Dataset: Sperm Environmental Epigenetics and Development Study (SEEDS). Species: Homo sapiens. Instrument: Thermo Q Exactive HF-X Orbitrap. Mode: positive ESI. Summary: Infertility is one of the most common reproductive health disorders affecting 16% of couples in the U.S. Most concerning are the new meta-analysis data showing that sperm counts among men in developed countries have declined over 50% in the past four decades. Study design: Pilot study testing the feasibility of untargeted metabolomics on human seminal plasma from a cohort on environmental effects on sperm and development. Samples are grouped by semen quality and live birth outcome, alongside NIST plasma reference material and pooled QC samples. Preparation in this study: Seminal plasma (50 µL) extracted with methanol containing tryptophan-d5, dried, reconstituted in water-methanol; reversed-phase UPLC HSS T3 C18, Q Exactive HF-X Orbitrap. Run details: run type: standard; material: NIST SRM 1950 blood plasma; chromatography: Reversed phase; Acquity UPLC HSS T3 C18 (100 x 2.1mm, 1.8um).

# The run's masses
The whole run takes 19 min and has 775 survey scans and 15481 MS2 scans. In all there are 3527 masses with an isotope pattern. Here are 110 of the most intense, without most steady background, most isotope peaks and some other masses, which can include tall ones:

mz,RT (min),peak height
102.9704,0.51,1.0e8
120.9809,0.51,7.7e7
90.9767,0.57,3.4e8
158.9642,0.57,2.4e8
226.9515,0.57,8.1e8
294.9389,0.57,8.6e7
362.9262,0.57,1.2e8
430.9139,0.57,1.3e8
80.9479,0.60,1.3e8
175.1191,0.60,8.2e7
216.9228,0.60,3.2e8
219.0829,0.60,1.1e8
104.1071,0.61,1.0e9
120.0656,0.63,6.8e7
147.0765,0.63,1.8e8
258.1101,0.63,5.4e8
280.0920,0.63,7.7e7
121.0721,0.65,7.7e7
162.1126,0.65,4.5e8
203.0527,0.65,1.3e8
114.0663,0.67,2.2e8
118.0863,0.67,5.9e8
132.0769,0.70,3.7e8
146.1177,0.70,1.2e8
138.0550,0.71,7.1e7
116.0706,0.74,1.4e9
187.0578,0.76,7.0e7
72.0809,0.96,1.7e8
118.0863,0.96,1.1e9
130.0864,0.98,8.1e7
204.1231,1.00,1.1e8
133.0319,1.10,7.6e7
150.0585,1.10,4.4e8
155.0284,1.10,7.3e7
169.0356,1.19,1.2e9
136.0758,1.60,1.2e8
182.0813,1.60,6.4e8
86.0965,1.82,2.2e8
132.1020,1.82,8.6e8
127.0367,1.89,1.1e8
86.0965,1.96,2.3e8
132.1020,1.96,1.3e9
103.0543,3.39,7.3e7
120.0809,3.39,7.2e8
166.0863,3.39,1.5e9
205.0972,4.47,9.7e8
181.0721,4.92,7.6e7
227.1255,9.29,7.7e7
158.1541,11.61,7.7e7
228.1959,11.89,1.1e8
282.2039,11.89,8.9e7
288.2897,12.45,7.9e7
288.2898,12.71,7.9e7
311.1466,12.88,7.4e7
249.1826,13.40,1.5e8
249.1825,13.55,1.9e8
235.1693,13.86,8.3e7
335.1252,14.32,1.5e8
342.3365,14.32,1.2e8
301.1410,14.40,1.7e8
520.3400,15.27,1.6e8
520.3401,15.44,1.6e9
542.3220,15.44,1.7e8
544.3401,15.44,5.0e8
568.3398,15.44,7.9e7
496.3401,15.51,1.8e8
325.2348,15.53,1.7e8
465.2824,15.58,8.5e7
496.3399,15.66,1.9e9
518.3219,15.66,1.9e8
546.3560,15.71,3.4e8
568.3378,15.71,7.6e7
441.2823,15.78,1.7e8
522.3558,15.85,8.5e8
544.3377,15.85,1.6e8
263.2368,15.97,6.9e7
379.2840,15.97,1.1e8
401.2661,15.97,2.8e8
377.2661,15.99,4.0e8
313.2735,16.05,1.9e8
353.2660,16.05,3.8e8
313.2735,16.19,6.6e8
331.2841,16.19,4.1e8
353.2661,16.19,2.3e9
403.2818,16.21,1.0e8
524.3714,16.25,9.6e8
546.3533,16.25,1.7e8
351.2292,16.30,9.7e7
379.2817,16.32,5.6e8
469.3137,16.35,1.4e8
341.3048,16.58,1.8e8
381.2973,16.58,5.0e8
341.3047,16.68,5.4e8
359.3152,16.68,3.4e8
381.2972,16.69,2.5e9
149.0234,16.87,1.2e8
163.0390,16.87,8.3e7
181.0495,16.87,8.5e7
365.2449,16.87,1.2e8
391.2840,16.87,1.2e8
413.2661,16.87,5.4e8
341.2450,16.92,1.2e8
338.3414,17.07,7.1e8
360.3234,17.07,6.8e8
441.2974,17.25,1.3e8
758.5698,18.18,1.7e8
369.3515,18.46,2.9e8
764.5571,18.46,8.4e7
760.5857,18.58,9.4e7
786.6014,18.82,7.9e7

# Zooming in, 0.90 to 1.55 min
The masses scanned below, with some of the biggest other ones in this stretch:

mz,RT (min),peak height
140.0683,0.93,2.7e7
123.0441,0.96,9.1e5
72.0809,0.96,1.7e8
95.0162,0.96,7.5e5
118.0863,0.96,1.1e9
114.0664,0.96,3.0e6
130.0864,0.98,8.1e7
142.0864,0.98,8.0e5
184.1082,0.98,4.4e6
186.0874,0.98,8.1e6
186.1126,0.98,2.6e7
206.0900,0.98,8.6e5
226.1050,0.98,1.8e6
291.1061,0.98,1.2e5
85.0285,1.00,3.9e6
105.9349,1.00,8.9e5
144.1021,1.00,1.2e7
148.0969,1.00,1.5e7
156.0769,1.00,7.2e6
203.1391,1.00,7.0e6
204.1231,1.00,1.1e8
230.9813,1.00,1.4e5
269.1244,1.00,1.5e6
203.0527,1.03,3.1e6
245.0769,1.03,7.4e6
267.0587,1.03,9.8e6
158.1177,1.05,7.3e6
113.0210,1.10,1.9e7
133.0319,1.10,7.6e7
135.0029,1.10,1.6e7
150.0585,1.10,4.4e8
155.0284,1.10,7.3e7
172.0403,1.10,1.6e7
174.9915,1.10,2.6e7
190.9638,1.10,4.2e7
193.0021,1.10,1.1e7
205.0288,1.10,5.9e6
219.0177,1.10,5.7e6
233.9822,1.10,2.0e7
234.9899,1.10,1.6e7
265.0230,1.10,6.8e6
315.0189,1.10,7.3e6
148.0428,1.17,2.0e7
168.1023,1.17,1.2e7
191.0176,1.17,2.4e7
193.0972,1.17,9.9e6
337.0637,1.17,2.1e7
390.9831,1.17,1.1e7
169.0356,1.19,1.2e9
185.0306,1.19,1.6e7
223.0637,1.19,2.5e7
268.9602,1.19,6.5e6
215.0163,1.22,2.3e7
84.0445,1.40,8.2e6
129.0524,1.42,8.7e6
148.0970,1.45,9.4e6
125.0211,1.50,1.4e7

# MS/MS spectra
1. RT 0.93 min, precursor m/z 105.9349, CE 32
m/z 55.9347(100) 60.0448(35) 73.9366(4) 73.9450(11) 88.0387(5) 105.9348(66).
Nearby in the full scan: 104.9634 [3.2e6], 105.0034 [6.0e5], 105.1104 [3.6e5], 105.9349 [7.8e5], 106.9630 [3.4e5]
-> Likely inorganic or metal-containing ion.

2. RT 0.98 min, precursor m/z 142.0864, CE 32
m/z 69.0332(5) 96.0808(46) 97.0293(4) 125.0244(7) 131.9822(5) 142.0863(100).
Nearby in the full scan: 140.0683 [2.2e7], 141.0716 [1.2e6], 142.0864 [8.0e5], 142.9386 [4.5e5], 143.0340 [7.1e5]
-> Ion formula C7H12NO2+; adduct and structure open.
Fragment ions: 142.0863 = C7H12NO2+ (precursor) | 97.0293 = C5H5O2+ (C2H7N lost) | 96.0808 = C6H10N+ (CH2O2 lost) | 69.0332 = C4H5O+ (C3H7NO lost)

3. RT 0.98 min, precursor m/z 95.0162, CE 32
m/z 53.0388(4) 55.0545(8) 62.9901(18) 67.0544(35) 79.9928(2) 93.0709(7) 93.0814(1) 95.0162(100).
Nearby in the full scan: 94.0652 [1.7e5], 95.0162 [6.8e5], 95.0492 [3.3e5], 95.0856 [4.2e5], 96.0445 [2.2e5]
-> Ion formula C2H7O2S+; adduct and structure open. The spectrum may be mixed.

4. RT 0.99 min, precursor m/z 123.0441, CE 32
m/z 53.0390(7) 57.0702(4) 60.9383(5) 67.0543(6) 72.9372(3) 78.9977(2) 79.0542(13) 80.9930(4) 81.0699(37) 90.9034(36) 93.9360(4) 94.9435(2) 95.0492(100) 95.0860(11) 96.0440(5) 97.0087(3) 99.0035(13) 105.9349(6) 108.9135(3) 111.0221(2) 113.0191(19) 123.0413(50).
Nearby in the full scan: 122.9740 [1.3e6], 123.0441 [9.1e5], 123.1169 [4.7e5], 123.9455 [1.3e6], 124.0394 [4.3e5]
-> C7H7O2+; most likely C7H6O2 as [M+H]+. No structure assigned. The spectrum may be mixed.

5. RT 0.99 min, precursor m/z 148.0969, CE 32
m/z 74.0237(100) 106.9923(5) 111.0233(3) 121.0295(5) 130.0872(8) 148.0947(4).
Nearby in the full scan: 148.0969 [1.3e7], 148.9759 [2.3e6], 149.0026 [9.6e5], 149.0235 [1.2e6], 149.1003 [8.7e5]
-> Ion formula C6H14NO3+; adduct and structure open.
Fragment ions: 130.0872 = C6H12NO2+ (H2O lost) | 74.0237 = C2H4NO2+ (C4H10O lost)

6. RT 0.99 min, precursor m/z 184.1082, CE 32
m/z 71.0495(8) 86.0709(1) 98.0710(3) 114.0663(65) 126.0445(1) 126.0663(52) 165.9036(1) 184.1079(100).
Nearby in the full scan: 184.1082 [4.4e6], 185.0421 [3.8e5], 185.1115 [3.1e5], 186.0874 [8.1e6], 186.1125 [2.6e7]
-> C8H14N3O2+; most likely C8H13N3O2 as [M+H]+. No structure assigned.
Fragment ions: 184.1079 = C8H14N3O2+ (precursor) | 126.0663 = C5H8N3O+ (C3H6O lost) | 114.0663 = C4H8N3O+ (C4H6O lost) | 98.0710 = C4H8N3+ (C4H6O2 lost) | 71.0495 = C4H7O+

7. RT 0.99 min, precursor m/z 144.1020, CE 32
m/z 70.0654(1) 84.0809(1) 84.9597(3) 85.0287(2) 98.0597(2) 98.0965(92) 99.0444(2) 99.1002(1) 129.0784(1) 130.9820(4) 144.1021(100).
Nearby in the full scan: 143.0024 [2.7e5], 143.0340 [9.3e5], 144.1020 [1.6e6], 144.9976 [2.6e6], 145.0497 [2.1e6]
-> Ion formula C7H14NO2+; adduct and structure open.
Fragment ions: 144.1021 = C7H14NO2+ (precursor) | 98.0965 = C6H12N+ (CH2O2 lost)

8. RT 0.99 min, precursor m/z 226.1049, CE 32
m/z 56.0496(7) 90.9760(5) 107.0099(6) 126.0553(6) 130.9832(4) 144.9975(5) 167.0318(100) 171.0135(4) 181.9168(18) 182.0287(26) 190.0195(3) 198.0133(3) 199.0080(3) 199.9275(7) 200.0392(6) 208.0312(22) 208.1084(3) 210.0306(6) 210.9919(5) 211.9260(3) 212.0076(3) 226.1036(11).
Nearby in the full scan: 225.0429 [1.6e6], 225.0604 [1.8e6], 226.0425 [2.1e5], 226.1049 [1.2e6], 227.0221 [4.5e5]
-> Likely Acetylcarnitine, CC(=O)OC(CC(=O)O)C[N+](C)(C)C (C9H17NO4, [M+Na]+). This ion alone may not settle the call.
Fragment ions: 226.1036 = C9H17NNaO4+ (precursor) | 167.0318 = C6H8NaO4+ (C3H9N lost) | 126.0553 = C6H8NO2+ | 107.0099 = C4H4NaO2+ | 56.0496 = C3H6N+

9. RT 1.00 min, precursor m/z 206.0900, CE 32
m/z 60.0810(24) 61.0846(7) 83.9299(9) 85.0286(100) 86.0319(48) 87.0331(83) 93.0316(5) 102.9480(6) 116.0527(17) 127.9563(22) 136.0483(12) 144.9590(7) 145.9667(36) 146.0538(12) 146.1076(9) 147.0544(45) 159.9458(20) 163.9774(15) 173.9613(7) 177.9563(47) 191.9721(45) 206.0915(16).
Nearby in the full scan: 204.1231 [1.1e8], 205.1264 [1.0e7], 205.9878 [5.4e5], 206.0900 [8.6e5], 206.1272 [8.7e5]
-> Comes out with scan 6, and the two masses fit one molecule, C8H13N3O2, as [M+H]+ there and [M+Na]+ here. The ion is then C8H13N3NaO2+.

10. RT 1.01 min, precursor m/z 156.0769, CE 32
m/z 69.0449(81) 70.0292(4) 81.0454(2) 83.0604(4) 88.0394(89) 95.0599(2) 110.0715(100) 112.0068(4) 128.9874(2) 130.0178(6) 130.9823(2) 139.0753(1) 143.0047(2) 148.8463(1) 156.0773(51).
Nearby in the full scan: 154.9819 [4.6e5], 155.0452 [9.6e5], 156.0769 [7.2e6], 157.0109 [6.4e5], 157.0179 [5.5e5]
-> 3-(1-Pyrazolyl)-alanine, C6H9N3O2, [M+H]+, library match (level 2). SMILES NC(Cn1cccn1)C(=O)O.
Fragment ions: 156.0773 = C6H10N3O2+ (precursor) | 110.0715 = C5H8N3+ (CH2O2 lost) | 88.0394 = C3H6NO2+ (C3H4N2 lost) | 83.0604 = C4H7N2+ (piece *Cn1cccn1) | 81.0454 = C4H5N2+ (piece *Cn1cccn1) | 70.0292 = C3H4NO+ (C3H6N2O lost) | 69.0449 = C3H5N2+ (C3H5NO2 lost)

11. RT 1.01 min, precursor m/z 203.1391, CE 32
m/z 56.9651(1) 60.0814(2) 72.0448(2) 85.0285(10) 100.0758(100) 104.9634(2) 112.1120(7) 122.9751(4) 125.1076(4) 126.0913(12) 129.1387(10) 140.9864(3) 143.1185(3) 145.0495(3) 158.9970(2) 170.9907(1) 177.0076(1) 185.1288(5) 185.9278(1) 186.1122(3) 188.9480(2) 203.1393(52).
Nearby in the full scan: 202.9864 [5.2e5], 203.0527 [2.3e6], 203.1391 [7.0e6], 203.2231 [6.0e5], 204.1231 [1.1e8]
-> Ion formula C9H19N2O3+; adduct and structure open.
Possible structures for C9H18N2O3 [M+H]+ (probability): 18% N-Acetylisoputreanine, CC(=O)NCCCNCCCC(=O)O | 82% not listed
Fragment ions: 203.1393 = C9H19N2O3+ (precursor) | 185.1288 = C9H17N2O2+ (H2O lost) | 129.1387 = C7H17N2+ (C2H2O3 lost) | 126.0913 = C7H12NO+ (C2H7NO2 lost) | 125.1076 = C7H13N2+ (C2H6O3 lost) | 112.1120 = C7H14N+ (C2H5NO3 lost) | 100.0758 = C5H10NO+ | 85.0285 = C4H5O2+

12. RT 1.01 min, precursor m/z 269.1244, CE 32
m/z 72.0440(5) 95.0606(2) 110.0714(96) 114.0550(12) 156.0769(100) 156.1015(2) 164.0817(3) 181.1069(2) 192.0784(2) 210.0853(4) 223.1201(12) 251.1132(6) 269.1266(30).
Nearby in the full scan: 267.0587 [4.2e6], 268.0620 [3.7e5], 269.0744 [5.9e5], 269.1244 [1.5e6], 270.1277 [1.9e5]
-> [M+H]+, C11H16N4O4, CC(=O)NCCC(=O)NC(Cc1cnc[nH]1)C(=O)O, N-Acetyl-L-carnosine [level 2] Stereochemistry is not determined.
Fragment ions: 269.1266 = C11H17N4O4+ (precursor) | 251.1132 = C11H15N4O3+ (H2O lost) | 223.1201 = C10H15N4O2+ (CH2O2 lost) | 164.0817 = C8H10N3O+ | 156.1015 = C8H14NO2+ | 156.0769 = C6H10N3O2+ (piece *NC(Cc1cnc[nH]1)C(=O)O) | 114.0550 = C5H8NO2+ (piece *C(=O)CCNC(C)=O) | 110.0714 = C5H8N3+ histidine immonium | 95.0606 = C5H7N2+ | 72.0440 = C3H6NO+

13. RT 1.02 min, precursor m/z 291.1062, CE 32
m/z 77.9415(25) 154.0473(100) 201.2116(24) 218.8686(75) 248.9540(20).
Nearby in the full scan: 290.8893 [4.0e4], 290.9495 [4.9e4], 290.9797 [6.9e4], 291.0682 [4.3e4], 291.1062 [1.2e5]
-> Comes out with scan 12, and together they fit one molecule, C11H16N4O4, as [M+H]+ there and [M+Na]+ here. That would make the ion C11H16N4NaO4+.

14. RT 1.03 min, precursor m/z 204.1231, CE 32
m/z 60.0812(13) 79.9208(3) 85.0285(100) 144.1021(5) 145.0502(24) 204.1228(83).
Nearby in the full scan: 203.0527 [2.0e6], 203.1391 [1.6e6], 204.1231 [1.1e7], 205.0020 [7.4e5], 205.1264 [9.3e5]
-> Elutes with scan 8, and the two masses fit one molecule, C9H17NO4, as [M+Na]+ there and [M+H]+ here. So this ion is probably C9H18NO4+.
Fragment ions: 204.1228 = C9H18NO4+ (precursor) | 145.0502 = C6H9O4+ (C3H9N lost) | 144.1021 = C7H14NO2+ (C2H4O2 lost) | 85.0285 = C4H5O2+ | 60.0812 = C3H10N+

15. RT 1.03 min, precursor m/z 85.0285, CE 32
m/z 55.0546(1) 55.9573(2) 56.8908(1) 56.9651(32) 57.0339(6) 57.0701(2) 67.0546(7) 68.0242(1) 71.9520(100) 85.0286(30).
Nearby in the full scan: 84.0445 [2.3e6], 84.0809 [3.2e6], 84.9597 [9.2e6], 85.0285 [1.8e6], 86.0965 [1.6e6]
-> Ion formula C4H5O2+; adduct and structure open. A better scan would help confirm this. The spectrum may be mixed.

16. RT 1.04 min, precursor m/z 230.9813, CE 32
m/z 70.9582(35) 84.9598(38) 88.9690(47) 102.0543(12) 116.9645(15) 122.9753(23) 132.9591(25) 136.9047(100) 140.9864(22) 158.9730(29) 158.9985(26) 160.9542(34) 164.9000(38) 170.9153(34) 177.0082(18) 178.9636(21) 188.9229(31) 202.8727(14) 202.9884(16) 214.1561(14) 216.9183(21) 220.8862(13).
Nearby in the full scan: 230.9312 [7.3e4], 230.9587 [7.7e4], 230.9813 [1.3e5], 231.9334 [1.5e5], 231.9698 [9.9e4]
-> Likely inorganic or metal-containing ion. The spectrum may be mixed.

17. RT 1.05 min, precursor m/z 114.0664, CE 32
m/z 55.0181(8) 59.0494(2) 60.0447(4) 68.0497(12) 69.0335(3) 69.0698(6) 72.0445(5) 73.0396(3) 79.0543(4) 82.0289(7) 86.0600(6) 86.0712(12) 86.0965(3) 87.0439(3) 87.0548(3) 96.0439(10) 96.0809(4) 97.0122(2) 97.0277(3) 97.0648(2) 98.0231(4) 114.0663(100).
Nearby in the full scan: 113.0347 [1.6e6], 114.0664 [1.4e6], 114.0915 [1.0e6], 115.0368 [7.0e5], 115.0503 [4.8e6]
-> C4H8N3O+; most likely C4H7N3O as [M+H]+. No structure assigned. The spectrum may be mixed.

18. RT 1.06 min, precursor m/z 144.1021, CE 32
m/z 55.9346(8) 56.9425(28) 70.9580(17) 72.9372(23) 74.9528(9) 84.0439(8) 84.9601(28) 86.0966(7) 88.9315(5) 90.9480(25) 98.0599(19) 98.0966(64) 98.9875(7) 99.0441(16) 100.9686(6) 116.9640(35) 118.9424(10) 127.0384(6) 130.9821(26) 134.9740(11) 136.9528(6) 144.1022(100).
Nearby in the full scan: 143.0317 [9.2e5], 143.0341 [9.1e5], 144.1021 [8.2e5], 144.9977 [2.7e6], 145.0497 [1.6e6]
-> Ion formula C7H14NO2+; adduct and structure open.

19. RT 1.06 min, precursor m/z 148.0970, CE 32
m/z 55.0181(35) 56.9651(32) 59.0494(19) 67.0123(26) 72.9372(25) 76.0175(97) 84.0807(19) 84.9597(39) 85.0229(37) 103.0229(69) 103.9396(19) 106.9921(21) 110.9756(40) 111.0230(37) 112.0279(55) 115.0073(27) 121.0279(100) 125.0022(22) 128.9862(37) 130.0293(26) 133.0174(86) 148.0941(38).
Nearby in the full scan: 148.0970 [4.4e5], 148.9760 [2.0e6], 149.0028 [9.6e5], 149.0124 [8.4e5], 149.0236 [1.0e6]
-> Tentative composition C6H14NO3+. Much of the strong signal is not assigned to this ion. The spectrum may be mixed.

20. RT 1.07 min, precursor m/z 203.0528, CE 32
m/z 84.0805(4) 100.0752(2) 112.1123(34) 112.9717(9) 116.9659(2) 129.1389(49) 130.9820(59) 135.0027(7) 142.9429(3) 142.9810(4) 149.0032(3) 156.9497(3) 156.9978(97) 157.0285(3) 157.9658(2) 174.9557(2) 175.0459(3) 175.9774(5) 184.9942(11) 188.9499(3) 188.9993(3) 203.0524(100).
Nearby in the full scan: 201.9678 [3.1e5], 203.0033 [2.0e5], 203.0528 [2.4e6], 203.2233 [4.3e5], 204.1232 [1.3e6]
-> Tentative composition C6H12NaO6+. A better scan would help confirm this. Much of the strong signal is not assigned to this ion.

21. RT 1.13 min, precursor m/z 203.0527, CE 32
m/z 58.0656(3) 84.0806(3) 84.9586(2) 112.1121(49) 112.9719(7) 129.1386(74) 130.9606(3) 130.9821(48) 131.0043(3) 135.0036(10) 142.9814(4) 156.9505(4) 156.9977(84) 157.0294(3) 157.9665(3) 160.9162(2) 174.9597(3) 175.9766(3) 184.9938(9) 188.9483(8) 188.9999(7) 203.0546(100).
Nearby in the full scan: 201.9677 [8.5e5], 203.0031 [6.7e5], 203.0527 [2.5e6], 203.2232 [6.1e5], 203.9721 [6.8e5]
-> No confident match or formula.

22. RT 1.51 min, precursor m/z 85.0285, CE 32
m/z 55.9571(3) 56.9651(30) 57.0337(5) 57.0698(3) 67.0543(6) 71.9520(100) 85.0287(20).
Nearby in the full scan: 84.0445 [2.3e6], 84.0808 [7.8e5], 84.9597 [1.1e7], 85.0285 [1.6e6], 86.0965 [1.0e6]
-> Tentative composition C4H5O2+. This ion alone may not settle the call. The spectrum may be mixed.

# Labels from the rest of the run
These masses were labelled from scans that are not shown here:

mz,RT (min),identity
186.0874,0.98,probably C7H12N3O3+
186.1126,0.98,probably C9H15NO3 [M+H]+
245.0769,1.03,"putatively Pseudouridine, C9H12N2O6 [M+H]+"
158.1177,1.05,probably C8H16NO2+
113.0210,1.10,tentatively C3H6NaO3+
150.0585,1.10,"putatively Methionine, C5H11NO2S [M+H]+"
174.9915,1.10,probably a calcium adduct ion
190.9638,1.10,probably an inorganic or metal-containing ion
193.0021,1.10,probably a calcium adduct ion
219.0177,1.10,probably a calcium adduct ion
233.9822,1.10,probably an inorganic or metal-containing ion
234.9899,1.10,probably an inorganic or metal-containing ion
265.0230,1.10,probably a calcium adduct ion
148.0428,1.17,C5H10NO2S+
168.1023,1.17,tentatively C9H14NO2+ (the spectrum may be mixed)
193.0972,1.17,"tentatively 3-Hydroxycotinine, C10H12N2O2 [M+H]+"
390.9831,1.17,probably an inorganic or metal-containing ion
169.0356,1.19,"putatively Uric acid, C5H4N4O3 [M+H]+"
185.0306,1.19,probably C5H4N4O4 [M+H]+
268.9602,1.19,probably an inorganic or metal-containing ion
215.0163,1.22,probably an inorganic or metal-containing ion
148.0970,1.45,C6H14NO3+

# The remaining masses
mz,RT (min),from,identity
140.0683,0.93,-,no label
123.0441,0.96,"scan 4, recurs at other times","probably C7H6O2 [M+H]+ (the spectrum may be mixed) (perhaps background, or a peak's tail)"
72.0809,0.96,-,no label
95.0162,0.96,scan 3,probably C2H7O2S+ (the spectrum may be mixed)
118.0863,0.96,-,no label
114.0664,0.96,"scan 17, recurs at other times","probably C4H7N3O [M+H]+ (the spectrum may be mixed) (perhaps background, or a peak's tail)"
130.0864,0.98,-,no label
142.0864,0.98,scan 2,C7H12NO2+
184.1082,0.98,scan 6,probably C8H13N3O2 [M+H]+
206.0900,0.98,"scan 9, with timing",probably [M+Na]+ of the molecule that gives 184.1082 (C8H13N3O2)
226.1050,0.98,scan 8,"likely Acetylcarnitine, C9H17NO4 [M+Na]+"
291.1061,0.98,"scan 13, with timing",probably [M+Na]+ of the molecule that gives 269.1244 (putatively N-Acetyl-L-carnosine)
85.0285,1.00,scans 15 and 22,probably C4H5O2+ (the spectrum may be mixed)
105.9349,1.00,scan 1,probably an inorganic or metal-containing ion
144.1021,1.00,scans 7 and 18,C7H14NO2+
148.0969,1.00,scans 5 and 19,C6H14NO3+
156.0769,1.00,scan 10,"putatively 3-(1-Pyrazolyl)-alanine, C6H9N3O2 [M+H]+"
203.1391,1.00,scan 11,C9H19N2O3+
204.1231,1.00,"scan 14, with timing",probably [M+H]+ of the molecule that gives 226.1050 (likely Acetylcarnitine)
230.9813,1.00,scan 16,probably an inorganic or metal-containing ion
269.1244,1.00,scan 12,"putatively N-Acetyl-L-carnosine, C11H16N4O4 [M+H]+"
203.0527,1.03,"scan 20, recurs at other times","tentatively C6H12NaO6+ (the spectrum may be mixed) (perhaps background, or a peak's tail)"
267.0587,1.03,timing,probably [M+Na]+ of the molecule that gives 245.0769 (putatively Pseudouridine)
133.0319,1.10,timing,probably [M+H-NH3]+ of the molecule that gives 150.0585 (putatively Methionine)
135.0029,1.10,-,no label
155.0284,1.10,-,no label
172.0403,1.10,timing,probably [M+Na]+ of the molecule that gives 150.0585 (putatively Methionine)
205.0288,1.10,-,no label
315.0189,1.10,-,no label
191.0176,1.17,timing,probably [M+Na]+ of the molecule that gives 169.0356 (putatively Uric acid)
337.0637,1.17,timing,probably [2M+H]+ of the molecule that gives 169.0356 (putatively Uric acid)
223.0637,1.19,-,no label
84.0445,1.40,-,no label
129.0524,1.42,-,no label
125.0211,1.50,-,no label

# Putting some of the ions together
- At 0.98 min, 2 masses probably come from one molecule, likely Acetylcarnitine (C9H17NO4): 226.1050 [M+Na]+ and 204.1231 [M+H]+.
- At 0.98 min, 2 masses probably come from one molecule, C8H13N3O2: 184.1082 [M+H]+ and 206.0900 [M+Na]+.
- At 1.00 min, 2 masses probably come from one molecule, putatively N-Acetyl-L-carnosine (C11H16N4O4): 269.1244 [M+H]+ and 291.1061 [M+Na]+.
- At 1.03 min, 2 masses probably come from one molecule, putatively Pseudouridine (C9H12N2O6): 245.0769 [M+H]+ and 267.0587 [M+Na]+.
- At 1.10 min, 3 masses probably come from one molecule, putatively Methionine (C5H11NO2S): 150.0585 [M+H]+, 172.0403 [M+Na]+ and 133.0319 [M+H-NH3]+.
- At 1.19 min, 3 masses probably come from one molecule, putatively Uric acid (C5H4N4O3): 169.0356 [M+H]+, 191.0176 [M+Na]+ and 337.0637 [2M+H]+.